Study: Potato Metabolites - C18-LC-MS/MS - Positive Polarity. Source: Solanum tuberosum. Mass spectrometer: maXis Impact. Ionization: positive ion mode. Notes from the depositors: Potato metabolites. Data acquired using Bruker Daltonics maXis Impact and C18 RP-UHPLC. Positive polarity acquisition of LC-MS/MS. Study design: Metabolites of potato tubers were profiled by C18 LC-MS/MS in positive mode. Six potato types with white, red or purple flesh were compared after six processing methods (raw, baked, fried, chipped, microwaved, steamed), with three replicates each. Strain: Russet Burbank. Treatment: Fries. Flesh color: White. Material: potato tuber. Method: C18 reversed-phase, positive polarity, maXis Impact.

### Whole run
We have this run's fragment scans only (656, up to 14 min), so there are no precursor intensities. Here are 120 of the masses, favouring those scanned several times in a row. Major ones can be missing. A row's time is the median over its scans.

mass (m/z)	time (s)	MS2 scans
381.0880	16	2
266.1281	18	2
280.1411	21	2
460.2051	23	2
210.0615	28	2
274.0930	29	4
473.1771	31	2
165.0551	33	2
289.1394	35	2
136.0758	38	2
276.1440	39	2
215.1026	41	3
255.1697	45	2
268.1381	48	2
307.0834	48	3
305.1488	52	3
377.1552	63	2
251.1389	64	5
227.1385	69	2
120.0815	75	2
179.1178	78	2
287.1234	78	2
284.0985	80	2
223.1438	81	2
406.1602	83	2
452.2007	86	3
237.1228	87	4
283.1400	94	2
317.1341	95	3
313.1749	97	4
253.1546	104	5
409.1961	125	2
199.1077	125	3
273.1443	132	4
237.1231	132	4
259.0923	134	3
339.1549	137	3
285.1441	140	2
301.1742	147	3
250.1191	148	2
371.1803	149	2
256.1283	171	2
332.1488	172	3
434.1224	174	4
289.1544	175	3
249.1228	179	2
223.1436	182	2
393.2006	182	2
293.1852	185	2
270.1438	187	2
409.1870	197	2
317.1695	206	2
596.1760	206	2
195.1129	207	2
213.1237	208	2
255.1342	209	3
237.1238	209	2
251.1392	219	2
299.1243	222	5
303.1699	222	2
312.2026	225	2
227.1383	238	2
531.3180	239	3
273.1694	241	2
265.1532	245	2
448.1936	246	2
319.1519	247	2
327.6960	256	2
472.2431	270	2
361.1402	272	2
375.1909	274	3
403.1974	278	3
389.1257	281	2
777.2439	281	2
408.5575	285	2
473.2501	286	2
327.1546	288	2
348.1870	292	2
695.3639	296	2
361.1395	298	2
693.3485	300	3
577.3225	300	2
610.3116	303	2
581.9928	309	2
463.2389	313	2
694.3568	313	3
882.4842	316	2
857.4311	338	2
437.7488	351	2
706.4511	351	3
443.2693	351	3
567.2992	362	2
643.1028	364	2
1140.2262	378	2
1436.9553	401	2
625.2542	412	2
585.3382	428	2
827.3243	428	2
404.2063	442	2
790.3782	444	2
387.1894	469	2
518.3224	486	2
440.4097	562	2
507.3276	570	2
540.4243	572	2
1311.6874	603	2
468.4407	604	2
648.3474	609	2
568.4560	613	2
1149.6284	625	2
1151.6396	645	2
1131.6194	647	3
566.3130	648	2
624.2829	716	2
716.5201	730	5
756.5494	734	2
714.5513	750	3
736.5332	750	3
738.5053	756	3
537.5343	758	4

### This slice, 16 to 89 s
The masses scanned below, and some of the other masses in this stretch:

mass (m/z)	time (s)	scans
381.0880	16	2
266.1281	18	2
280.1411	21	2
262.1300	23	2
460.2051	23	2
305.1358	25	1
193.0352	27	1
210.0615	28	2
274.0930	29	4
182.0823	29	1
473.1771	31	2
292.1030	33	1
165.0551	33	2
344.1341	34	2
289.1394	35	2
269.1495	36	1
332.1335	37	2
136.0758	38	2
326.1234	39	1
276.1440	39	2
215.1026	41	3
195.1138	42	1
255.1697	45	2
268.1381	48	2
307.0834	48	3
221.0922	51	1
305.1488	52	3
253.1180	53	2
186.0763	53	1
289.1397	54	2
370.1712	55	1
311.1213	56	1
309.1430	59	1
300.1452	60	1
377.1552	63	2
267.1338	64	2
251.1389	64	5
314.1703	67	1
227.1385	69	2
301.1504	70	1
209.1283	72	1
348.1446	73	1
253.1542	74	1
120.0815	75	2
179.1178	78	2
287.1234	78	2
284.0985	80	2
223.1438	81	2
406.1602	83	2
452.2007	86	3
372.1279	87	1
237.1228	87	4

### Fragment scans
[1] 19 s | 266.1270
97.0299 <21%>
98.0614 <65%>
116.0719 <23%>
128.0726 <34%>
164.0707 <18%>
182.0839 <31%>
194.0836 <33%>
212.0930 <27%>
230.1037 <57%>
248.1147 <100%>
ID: No annotation.

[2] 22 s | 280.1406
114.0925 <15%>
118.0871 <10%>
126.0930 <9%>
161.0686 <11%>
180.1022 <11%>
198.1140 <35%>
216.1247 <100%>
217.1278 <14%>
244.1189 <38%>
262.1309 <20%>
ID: Ion C11H22NO7+, likely [M+H]+ of C11H21NO7; structure open. Class: Carboxylic acids and derivatives.
Fragment ions:
  114.0925 C6H12NO+
  118.0871 C5H12NO2+
  180.1022 C10H14NO2+
  198.1140 C10H16NO3+
  216.1247 C10H18NO4+
  244.1189 C11H18NO5+
Possible structures for C11H21NO7 [M+H]+ (probability):
  CC(C)C(NCC(=O)C(O)C(O)C(O)CO)C(=O)O 22%
  N-(1-Deoxy-1-fructosyl)valine, CC(C)C(NCC1(O)OC(CO)C(O)C1O)C(=O)O 20%
  N-(1-deoxy-fructopyranos-1-yl)-valine betaine, CC(C)C(NCC1(O)OCC(O)C(O)C1O)C(=O)O 19%
  CC(C)C(NC(C=O)C(O)C(O)C(O)CO)C(=O)O 8%
  none of these 31%

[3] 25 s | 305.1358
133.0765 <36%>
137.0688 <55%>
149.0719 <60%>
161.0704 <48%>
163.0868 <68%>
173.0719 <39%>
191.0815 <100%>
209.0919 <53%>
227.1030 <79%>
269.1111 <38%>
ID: [M+H]+ of C12H20N2O7. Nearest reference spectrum Deoxyfructosazine, OCC(O)C(O)Cc1cnc(C(O)C(O)C(O)CO)cn1; the fit is partial, so an isomer is as likely. (Diazines).
Fragment ions:
  133.0765 C8H9N2+
  149.0719 C8H9N2O+
  161.0704 C9H9N2O+
  163.0868 C9H11N2O+
  173.0719 C10H9N2O+
  191.0815 C10H11N2O2+
  209.0919 C10H13N2O3+
  227.1030 C10H15N2O4+

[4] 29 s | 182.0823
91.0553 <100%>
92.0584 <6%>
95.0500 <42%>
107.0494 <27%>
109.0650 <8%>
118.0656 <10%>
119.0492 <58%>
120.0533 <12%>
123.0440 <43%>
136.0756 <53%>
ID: Level 2: Tyrosine | C9H11NO3 | [M+H]+ | NC(Cc1ccc(O)cc1)C(=O)O. Compound class: Organic acids and derivatives / Carboxylic acids and derivatives.
Fragment ions:
  91.0553 C7H7+ benzyl/tropylium
  95.0500 C6H7O+ from *c1ccc(O)cc1
  107.0494 C7H7O+ hydroxybenzyl
  109.0650 C7H9O+ from *Cc1ccc(O)cc1
  119.0492 C8H7O+
  123.0440 C7H7O2+
  136.0756 C8H10NO+ tyrosine immonium

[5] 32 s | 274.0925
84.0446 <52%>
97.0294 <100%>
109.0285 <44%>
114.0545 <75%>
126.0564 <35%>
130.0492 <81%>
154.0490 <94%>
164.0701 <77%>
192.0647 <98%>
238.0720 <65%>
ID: The ion is C11H16NO7+. Class: Carboxylic acids and derivatives.
Fragment ions:
  84.0446 C4H6NO+
  97.0294 C5H5O2+
  109.0285 C6H5O2+
  114.0545 C5H8NO2+
  130.0492 C5H8NO3+
  154.0490 C7H8NO3+
  164.0701 C9H10NO2+
  192.0647 C10H10NO3+
  238.0720 C11H12NO5+

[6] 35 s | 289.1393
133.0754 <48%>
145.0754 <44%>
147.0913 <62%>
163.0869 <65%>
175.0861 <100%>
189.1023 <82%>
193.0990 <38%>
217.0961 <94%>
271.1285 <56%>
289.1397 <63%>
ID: Ion C12H21N2O6+, likely [M+H]+ of C12H20N2O6; structure open. Class: Diazines.
Fragment ions:
  133.0754 C8H9N2+
  145.0754 C9H9N2+
  147.0913 C9H11N2+
  163.0869 C9H11N2O+
  175.0861 C10H11N2O+
  189.1023 C11H13N2O+
  217.0961 C12H13N2O2+
  271.1285 C12H19N2O5+
  289.1397 C12H21N2O6+ precursor
Possible structures for C12H20N2O6 [M+H]+ (probability):
  4-[6-(2,3,4-trihydroxybutyl)pyrazin-2-yl]butane-1,2,3-triol, OCC(O)C(O)Cc1cncc(CC(O)C(O)CO)n1 9%
  4-[5-(2,3,4-trihydroxybutyl)pyrazin-2-yl]butane-1,2,3-triol, OCC(O)C(O)Cc1cnc(CC(O)C(O)CO)cn1 (in silico) 6%
  none of these 85%

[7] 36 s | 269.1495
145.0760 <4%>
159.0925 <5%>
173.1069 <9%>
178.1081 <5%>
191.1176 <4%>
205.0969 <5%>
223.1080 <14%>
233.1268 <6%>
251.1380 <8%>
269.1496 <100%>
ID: Ion C13H21N2O4+, likely [M+H]+ of C13H20N2O4; structure open.
Fragment ions:
  145.0760 C9H9N2+
  159.0925 C10H11N2+
  173.1069 C11H13N2+
  178.1081 C7H16NO4+
  191.1176 C11H15N2O+
  205.0969 C11H13N2O2+
  223.1080 C11H15N2O3+
  233.1268 C13H17N2O2+
  251.1380 C13H19N2O3+
  269.1496 C13H21N2O4+ precursor

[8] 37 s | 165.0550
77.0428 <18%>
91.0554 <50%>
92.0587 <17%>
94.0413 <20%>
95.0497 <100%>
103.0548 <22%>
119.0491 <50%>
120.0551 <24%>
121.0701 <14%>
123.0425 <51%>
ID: The ion is C9H9O3+. This scan alone may not settle the call.
Fragment ions:
  91.0554 C7H7+
  94.0413 C6H6O+•
  95.0497 C6H7O+
  103.0548 C8H7+
  119.0491 C8H7O+

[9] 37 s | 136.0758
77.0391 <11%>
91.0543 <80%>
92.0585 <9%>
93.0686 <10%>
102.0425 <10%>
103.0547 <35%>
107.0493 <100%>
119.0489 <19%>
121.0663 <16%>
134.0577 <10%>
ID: The ion is C8H10NO+.
Fragment ions:
  77.0391 C6H5+
  91.0543 C7H7+
  107.0493 C7H7O+
  119.0489 C8H7O+

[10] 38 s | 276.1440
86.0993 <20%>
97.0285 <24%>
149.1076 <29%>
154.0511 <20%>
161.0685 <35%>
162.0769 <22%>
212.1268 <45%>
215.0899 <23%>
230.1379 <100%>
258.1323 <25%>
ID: Tentative composition C12H22NO6+.
Fragment ions:
  97.0285 C5H5O2+
  162.0769 C6H12NO4+
  212.1268 C11H18NO3+
  215.0899 C10H15O5+
  230.1379 C11H20NO4+
  258.1323 C12H20NO5+

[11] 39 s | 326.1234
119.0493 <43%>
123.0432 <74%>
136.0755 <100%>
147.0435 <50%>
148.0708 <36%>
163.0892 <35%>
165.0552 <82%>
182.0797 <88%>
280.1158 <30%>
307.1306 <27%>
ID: Ion C15H20NO7+, likely [M+H]+ of C15H19NO7; structure open. Class: Carboxylic acids and derivatives.
Fragment ions:
  119.0493 C8H7O+
  123.0432 C7H7O2+
  136.0755 C8H10NO+
  147.0435 C9H7O2+
  165.0552 C9H9O3+
Possible structures for C15H19NO7 [M+H]+ (probability):
  O=C(O)CCCC(NC(Cc1ccc(O)cc1)C(=O)O)C(=O)O 32%
  CC(O)(CC(=O)O)CC(=O)NC(Cc1ccc(O)cc1)C(=O)O (in silico) 9%
  none of these 59%

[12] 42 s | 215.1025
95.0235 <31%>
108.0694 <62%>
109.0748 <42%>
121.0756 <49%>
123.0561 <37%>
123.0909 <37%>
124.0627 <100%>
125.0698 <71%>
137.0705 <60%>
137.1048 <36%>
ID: Ion C9H15N2O4+, likely [M+H]+ of C9H14N2O4; structure open.
Fragment ions:
  95.0235 C4H3N2O+
  108.0694 C6H8N2+•
  121.0756 C7H9N2+
  123.0561 C6H7N2O+
  123.0909 C7H11N2+
  124.0627 C6H8N2O+•
  125.0698 C6H9N2O+
  137.0705 C7H9N2O+
Possible structures for C9H14N2O4 [M+H]+ (probability):
  1-(6-methylpyrazin-2-yl)butane-1,2,3,4-tetrol, Cc1cncc(C(O)C(O)C(O)CO)n1 20%
  1-(5-methylpyrazin-2-yl)butane-1,2,3,4-tetrol, Cc1cnc(C(O)C(O)C(O)CO)cn1 11%
  none of these 69%

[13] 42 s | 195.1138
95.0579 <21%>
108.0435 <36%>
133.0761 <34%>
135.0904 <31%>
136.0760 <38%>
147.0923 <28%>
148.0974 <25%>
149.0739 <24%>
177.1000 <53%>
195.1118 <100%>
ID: Tentative composition C10H15N2O2+.

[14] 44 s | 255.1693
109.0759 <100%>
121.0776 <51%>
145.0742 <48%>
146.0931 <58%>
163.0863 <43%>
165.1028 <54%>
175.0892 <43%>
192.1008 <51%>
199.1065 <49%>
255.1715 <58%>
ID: Candidate ion formulas, none certain: C13H23N2O3+ 0.13. Mass differences fit C4H8 to 199.1065. By mass alone: 109.0759 C6H9N2+.

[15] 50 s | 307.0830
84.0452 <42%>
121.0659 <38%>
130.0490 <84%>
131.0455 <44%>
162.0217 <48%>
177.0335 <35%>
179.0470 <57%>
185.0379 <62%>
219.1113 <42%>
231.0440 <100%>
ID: Tentative composition C15H15O7+. The call may need more than this one scan. Much of the strong signal is not assigned to this ion.

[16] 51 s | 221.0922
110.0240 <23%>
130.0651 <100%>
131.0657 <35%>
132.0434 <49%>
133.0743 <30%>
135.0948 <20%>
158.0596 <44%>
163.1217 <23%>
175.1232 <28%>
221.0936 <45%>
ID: Ion C11H13N2O3+, likely [M+H]+ of C11H12N2O3; structure open.

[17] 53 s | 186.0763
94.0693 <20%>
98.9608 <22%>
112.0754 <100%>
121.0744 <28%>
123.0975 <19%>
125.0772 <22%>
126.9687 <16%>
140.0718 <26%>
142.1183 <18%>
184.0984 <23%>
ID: Ion C8H12NO4+, likely [M+H]+ of C8H11NO4; structure open. Much of the strong signal is not assigned to this ion.

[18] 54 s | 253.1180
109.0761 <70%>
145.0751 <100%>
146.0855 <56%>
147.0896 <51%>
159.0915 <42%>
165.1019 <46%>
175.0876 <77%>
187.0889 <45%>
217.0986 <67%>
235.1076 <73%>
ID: Tentative composition C12H17N2O4+. This scan alone may not settle the call.
Fragment ions:
  109.0761 C6H9N2+
  145.0751 C9H9N2+
  159.0915 C10H11N2+
  165.1019 C9H13N2O+
  175.0876 C10H11N2O+
  217.0986 C12H13N2O2+
  235.1076 C12H15N2O3+

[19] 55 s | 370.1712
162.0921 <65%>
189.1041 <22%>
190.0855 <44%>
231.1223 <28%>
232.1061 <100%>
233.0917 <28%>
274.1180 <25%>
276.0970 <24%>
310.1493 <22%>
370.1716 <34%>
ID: Mass differences fit C2H4O2 to 310.1493.

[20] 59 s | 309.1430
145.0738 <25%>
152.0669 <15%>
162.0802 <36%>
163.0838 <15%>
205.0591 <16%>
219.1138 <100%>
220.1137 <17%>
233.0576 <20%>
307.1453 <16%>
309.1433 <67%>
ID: Tentative composition C15H21N2O5+. This scan alone may not settle the call.
Fragment ions:
  219.1138 C12H15N2O2+
  309.1433 C15H21N2O5+ precursor

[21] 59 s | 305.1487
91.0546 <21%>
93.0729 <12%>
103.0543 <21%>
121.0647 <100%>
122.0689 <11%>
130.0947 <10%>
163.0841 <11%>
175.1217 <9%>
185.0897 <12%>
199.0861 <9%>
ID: Ion C16H21N2O4+, likely [M+H]+ of C16H20N2O4; structure open. This scan alone may not settle the call.
Fragment ions:
  91.0546 C7H7+
  103.0543 C8H7+
  121.0647 C8H9O+
  175.1217 C11H15N2+
  199.0861 C12H11N2O+

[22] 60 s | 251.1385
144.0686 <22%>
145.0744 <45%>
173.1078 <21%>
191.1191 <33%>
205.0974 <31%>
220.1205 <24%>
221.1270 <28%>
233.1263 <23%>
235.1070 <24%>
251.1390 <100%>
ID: Ion C13H19N2O3+, likely [M+H]+ of C13H18N2O3; structure open.
Fragment ions:
  144.0686 C9H8N2+•
  173.1078 C11H13N2+
  191.1191 C11H15N2O+
  205.0974 C11H13N2O2+
  220.1205 C12H16N2O2+•
  221.1270 C12H17N2O2+
  235.1070 C12H15N2O3+
  251.1390 C13H19N2O3+ precursor

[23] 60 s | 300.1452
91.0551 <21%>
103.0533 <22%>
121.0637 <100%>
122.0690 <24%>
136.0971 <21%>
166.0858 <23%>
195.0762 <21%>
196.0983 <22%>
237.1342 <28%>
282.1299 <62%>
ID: By mass alone: 136.0971 C5H14NO3+, 91.0551 C7H7+. Often a marker: 91.0551 (benzyl or tropylium); isomers are possible.

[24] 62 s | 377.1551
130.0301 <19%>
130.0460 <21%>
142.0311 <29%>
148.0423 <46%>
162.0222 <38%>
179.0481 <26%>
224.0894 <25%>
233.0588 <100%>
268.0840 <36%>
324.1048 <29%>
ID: Tentative composition C15H25N2O9+. This scan alone may not settle the call.

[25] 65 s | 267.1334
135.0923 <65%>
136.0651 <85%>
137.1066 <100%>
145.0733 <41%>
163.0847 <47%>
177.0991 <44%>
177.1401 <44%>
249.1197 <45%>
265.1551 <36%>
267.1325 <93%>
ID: Ion C13H19N2O4+, likely [M+H]+ of C13H18N2O4; structure open. This scan alone may not settle the call.
Fragment ions:
  135.0923 C8H11N2+
  137.1066 C8H13N2+
  267.1325 C13H19N2O4+ precursor

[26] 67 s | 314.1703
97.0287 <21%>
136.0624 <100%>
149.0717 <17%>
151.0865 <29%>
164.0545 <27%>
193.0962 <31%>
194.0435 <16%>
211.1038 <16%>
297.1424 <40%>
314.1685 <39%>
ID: Ion C14H24N3O5+, likely [M+NH4]+ of C14H20N2O5; structure open. This scan alone may not settle the call.
Fragment ions:
  97.0287 C5H5O2+
  136.0624 C7H8N2O+•
  149.0717 C8H9N2O+
  151.0865 C8H11N2O+
  164.0545 C5H10NO5+
  193.0962 C10H13N2O2+
  297.1424 C14H21N2O5+

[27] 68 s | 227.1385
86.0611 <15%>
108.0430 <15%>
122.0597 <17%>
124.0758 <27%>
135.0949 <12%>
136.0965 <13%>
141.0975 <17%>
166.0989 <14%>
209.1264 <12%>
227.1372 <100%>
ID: Tentative composition C11H19N2O3+.

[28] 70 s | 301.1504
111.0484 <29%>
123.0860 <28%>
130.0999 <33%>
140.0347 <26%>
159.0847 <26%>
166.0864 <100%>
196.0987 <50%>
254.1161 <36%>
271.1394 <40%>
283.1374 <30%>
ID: Mass differences fit CH2O to 271.1394. By mass alone: 140.0347 C6H6NO3+.

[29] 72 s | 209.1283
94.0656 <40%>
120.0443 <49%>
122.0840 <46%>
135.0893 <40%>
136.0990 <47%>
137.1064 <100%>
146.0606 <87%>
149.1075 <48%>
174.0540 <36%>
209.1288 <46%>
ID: The ion is C11H17N2O2+.
Fragment ions:
  94.0656 C6H8N+
  120.0443 C7H6NO+
  122.0840 C7H10N2+•
  136.0990 C8H12N2+•
  137.1064 C8H13N2+
  146.0606 C9H8NO+
  149.1075 C9H13N2+
  209.1288 C11H17N2O2+ precursor

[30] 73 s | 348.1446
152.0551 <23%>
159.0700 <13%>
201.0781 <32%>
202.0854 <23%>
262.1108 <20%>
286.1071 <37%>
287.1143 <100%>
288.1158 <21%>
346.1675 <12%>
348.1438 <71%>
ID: Mass differences fit C6H10O4 to 202.0854.

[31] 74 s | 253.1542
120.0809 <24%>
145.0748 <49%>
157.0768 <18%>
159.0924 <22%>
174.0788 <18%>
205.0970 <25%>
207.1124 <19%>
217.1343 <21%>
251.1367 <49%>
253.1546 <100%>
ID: Ion C13H21N2O3+, likely [M+H]+ of C13H20N2O3; structure open.
Fragment ions:
  120.0809 C8H10N+
  157.0768 C10H9N2+
  159.0924 C10H11N2+
  174.0788 C10H10N2O+•
  205.0970 C11H13N2O2+
  207.1124 C11H15N2O2+
  217.1343 C13H17N2O+
  253.1546 C13H21N2O3+ precursor

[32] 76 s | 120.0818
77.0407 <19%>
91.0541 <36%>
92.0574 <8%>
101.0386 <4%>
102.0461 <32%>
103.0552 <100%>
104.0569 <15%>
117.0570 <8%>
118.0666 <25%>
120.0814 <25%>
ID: Mass differences fit NH3 to 103.0552. By mass alone: 103.0552 C8H7+, 91.0541 C7H7+. Often a marker: 91.0541 (benzyl or tropylium); isomers are possible.

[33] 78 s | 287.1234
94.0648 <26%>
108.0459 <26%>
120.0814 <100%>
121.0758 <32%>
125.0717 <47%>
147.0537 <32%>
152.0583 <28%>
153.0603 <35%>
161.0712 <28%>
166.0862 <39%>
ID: Ion C12H19N2O6+, likely [M+H]+ of C12H18N2O6; structure open. This scan alone may not settle the call.
Fragment ions:
  94.0648 C6H8N+
  120.0814 C8H10N+
  121.0758 C7H9N2+
  125.0717 C6H9N2O+
  152.0583 C7H8N2O2+•
  161.0712 C9H9N2O+
  166.0862 C9H12NO2+
Possible structures (probability):
  Deoxyfructosazine, OCC(O)C(O)Cc1cnc(C(O)C(O)C(O)CO)cn1 as [M+H-H2O]+ 9%
  Cc1ccc(N(O)O)cc1NC1OCC(O)C(O)C1O as [M+H]+ 3%
  none of these 88%

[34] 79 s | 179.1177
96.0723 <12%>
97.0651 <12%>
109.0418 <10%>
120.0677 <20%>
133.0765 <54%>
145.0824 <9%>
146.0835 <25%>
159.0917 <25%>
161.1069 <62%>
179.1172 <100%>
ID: The ion is C10H15N2O+.
Fragment ions:
  97.0651 C6H9O+
  120.0677 C7H8N2+•
  133.0765 C8H9N2+
  146.0835 C9H10N2+•
  161.1069 C10H13N2+
  179.1172 C10H15N2O+ precursor

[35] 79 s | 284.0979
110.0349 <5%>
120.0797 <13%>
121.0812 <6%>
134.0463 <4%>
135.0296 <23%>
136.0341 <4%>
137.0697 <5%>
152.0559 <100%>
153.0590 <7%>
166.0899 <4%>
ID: Ion C10H14N5O5+, likely [M+H]+ of C10H13N5O5; structure open. Class: Purine nucleosides.
Fragment ions:
  110.0349 C4H4N3O+
  120.0797 C8H10N+
  134.0463 C5H4N5+
Possible structures for C10H13N5O5 [M+H]+ (probability):
  Guanosine, Nc1nc2c(ncn2C2OC(CO)C(O)C2O)c(=O)[nH]1 10%
  Crotonoside, Nc1nc(O)nc2c1ncn2C1OC(CO)C(O)C1O 8%
  none of these 82%

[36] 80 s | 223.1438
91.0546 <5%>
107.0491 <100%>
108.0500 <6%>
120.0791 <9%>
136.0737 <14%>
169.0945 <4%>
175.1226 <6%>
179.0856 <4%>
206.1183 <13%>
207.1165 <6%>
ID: The ion is C12H19N2O2+.
Fragment ions:
  91.0546 C7H7+
  107.0491 C7H7O+
  175.1226 C11H15N2+
  206.1183 C12H16NO2+

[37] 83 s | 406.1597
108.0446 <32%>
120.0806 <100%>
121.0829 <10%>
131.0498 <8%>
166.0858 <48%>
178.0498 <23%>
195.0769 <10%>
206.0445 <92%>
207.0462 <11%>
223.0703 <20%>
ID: Ion C19H24N3O7+, likely [M+H]+ of C19H23N3O7; structure open.
Fragment ions:
  108.0446 C6H6NO+
  120.0806 C8H10N+
  131.0498 C9H7O+
  166.0858 C9H12NO2+
  178.0498 C9H8NO3+
  195.0769 C9H11N2O3+
  206.0445 C10H8NO4+
  223.0703 C10H11N2O4+

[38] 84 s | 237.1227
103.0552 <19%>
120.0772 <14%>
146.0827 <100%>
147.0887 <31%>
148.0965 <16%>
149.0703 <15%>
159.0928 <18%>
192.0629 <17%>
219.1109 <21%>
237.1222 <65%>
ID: Tentative composition C12H17N2O3+.
Fragment ions:
  103.0552 C8H7+
  146.0827 C9H10N2+•
  148.0965 C6H14NO3+
  149.0703 C8H9N2O+
  159.0928 C10H11N2+
  237.1222 C12H17N2O3+ precursor

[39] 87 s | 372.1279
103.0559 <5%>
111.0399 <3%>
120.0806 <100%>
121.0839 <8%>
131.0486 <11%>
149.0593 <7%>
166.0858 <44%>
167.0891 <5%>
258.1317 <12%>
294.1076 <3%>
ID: Ion C16H22NO9+, likely [M+H]+ of C16H21NO9; structure open. Class: Carboxylic acids and derivatives.
Fragment ions:
  120.0806 C8H10N+
  131.0486 C9H7O+
  149.0593 C9H9O2+
  166.0858 C9H12NO2+
  258.1317 C12H20NO5+

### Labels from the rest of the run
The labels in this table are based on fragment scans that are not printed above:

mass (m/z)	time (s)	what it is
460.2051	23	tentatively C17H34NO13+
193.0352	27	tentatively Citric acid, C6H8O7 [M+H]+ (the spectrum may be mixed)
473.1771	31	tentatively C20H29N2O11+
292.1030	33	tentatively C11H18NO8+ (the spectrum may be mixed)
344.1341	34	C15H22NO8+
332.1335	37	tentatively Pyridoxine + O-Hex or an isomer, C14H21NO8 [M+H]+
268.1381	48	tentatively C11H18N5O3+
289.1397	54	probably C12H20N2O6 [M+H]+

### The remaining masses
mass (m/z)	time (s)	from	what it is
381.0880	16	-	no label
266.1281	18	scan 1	no label
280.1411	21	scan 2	probably C11H21NO7 [M+H]+
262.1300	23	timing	probably [M+H-H2O]+ of the molecule that gives 280.1411 (C11H21NO7)
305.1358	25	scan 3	tentatively Deoxyfructosazine or an isomer, C12H20N2O7 [M+H]+
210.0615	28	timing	probably [M+NH4]+ of the molecule that gives 193.0352 (tentatively Citric acid)
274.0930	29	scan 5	C11H16NO7+
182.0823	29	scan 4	putatively Tyrosine, C9H11NO3 [M+H]+
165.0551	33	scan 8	probably C9H9O3+
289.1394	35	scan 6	probably C12H20N2O6 [M+H]+
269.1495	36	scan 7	probably C13H20N2O4 [M+H]+
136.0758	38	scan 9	C8H10NO+
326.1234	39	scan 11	probably C15H19NO7 [M+H]+
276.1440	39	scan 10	tentatively C12H22NO6+
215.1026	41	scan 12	probably C9H14N2O4 [M+H]+
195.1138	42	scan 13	tentatively C10H15N2O2+
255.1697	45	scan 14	no label
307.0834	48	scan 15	tentatively C15H15O7+ (the spectrum may be mixed)
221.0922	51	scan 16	probably C11H12N2O3 [M+H]+
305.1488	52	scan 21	probably C16H20N2O4 [M+H]+
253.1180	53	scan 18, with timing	probably [M+H-2H2O]+ of the molecule that gives 289.1397 (C12H20N2O6)
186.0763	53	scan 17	probably C8H11NO4 [M+H]+ (the spectrum may be mixed)
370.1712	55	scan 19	no label
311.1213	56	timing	probably [M+Na]+ of the molecule that gives 289.1397 (C12H20N2O6)
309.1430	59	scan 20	tentatively C15H21N2O5+
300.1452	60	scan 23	no label
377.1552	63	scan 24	tentatively C15H25N2O9+
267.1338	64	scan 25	probably C13H18N2O4 [M+H]+
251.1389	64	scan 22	probably C13H18N2O3 [M+H]+
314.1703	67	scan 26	probably C14H20N2O5 [M+NH4]+
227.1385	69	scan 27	tentatively C11H19N2O3+
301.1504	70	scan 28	no label
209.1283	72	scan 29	C11H17N2O2+
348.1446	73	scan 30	no label
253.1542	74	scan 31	probably C13H20N2O3 [M+H]+
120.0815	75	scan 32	no label
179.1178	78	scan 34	C10H15N2O+
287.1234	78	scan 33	probably C12H18N2O6 [M+H]+
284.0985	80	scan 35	probably C10H13N5O5 [M+H]+
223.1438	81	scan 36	C12H19N2O2+
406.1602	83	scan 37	probably C19H23N3O7 [M+H]+
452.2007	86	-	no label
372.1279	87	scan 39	probably C16H21NO9 [M+H]+
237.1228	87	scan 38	tentatively C12H17N2O3+

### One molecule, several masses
- At 21 s, 2 masses probably come from one molecule, C11H21NO7: 280.1411 [M+H]+ and 262.1300 [M+H-H2O]+.
- At 27 s, 2 masses probably come from one molecule, tentatively Citric acid (C6H8O7): 193.0352 [M+H]+ and 210.0615 [M+NH4]+.
- At 54 s, 3 masses probably come from one molecule, C12H20N2O6: 289.1397 [M+H]+, 311.1213 [M+Na]+ and 253.1180 [M+H-2H2O]+.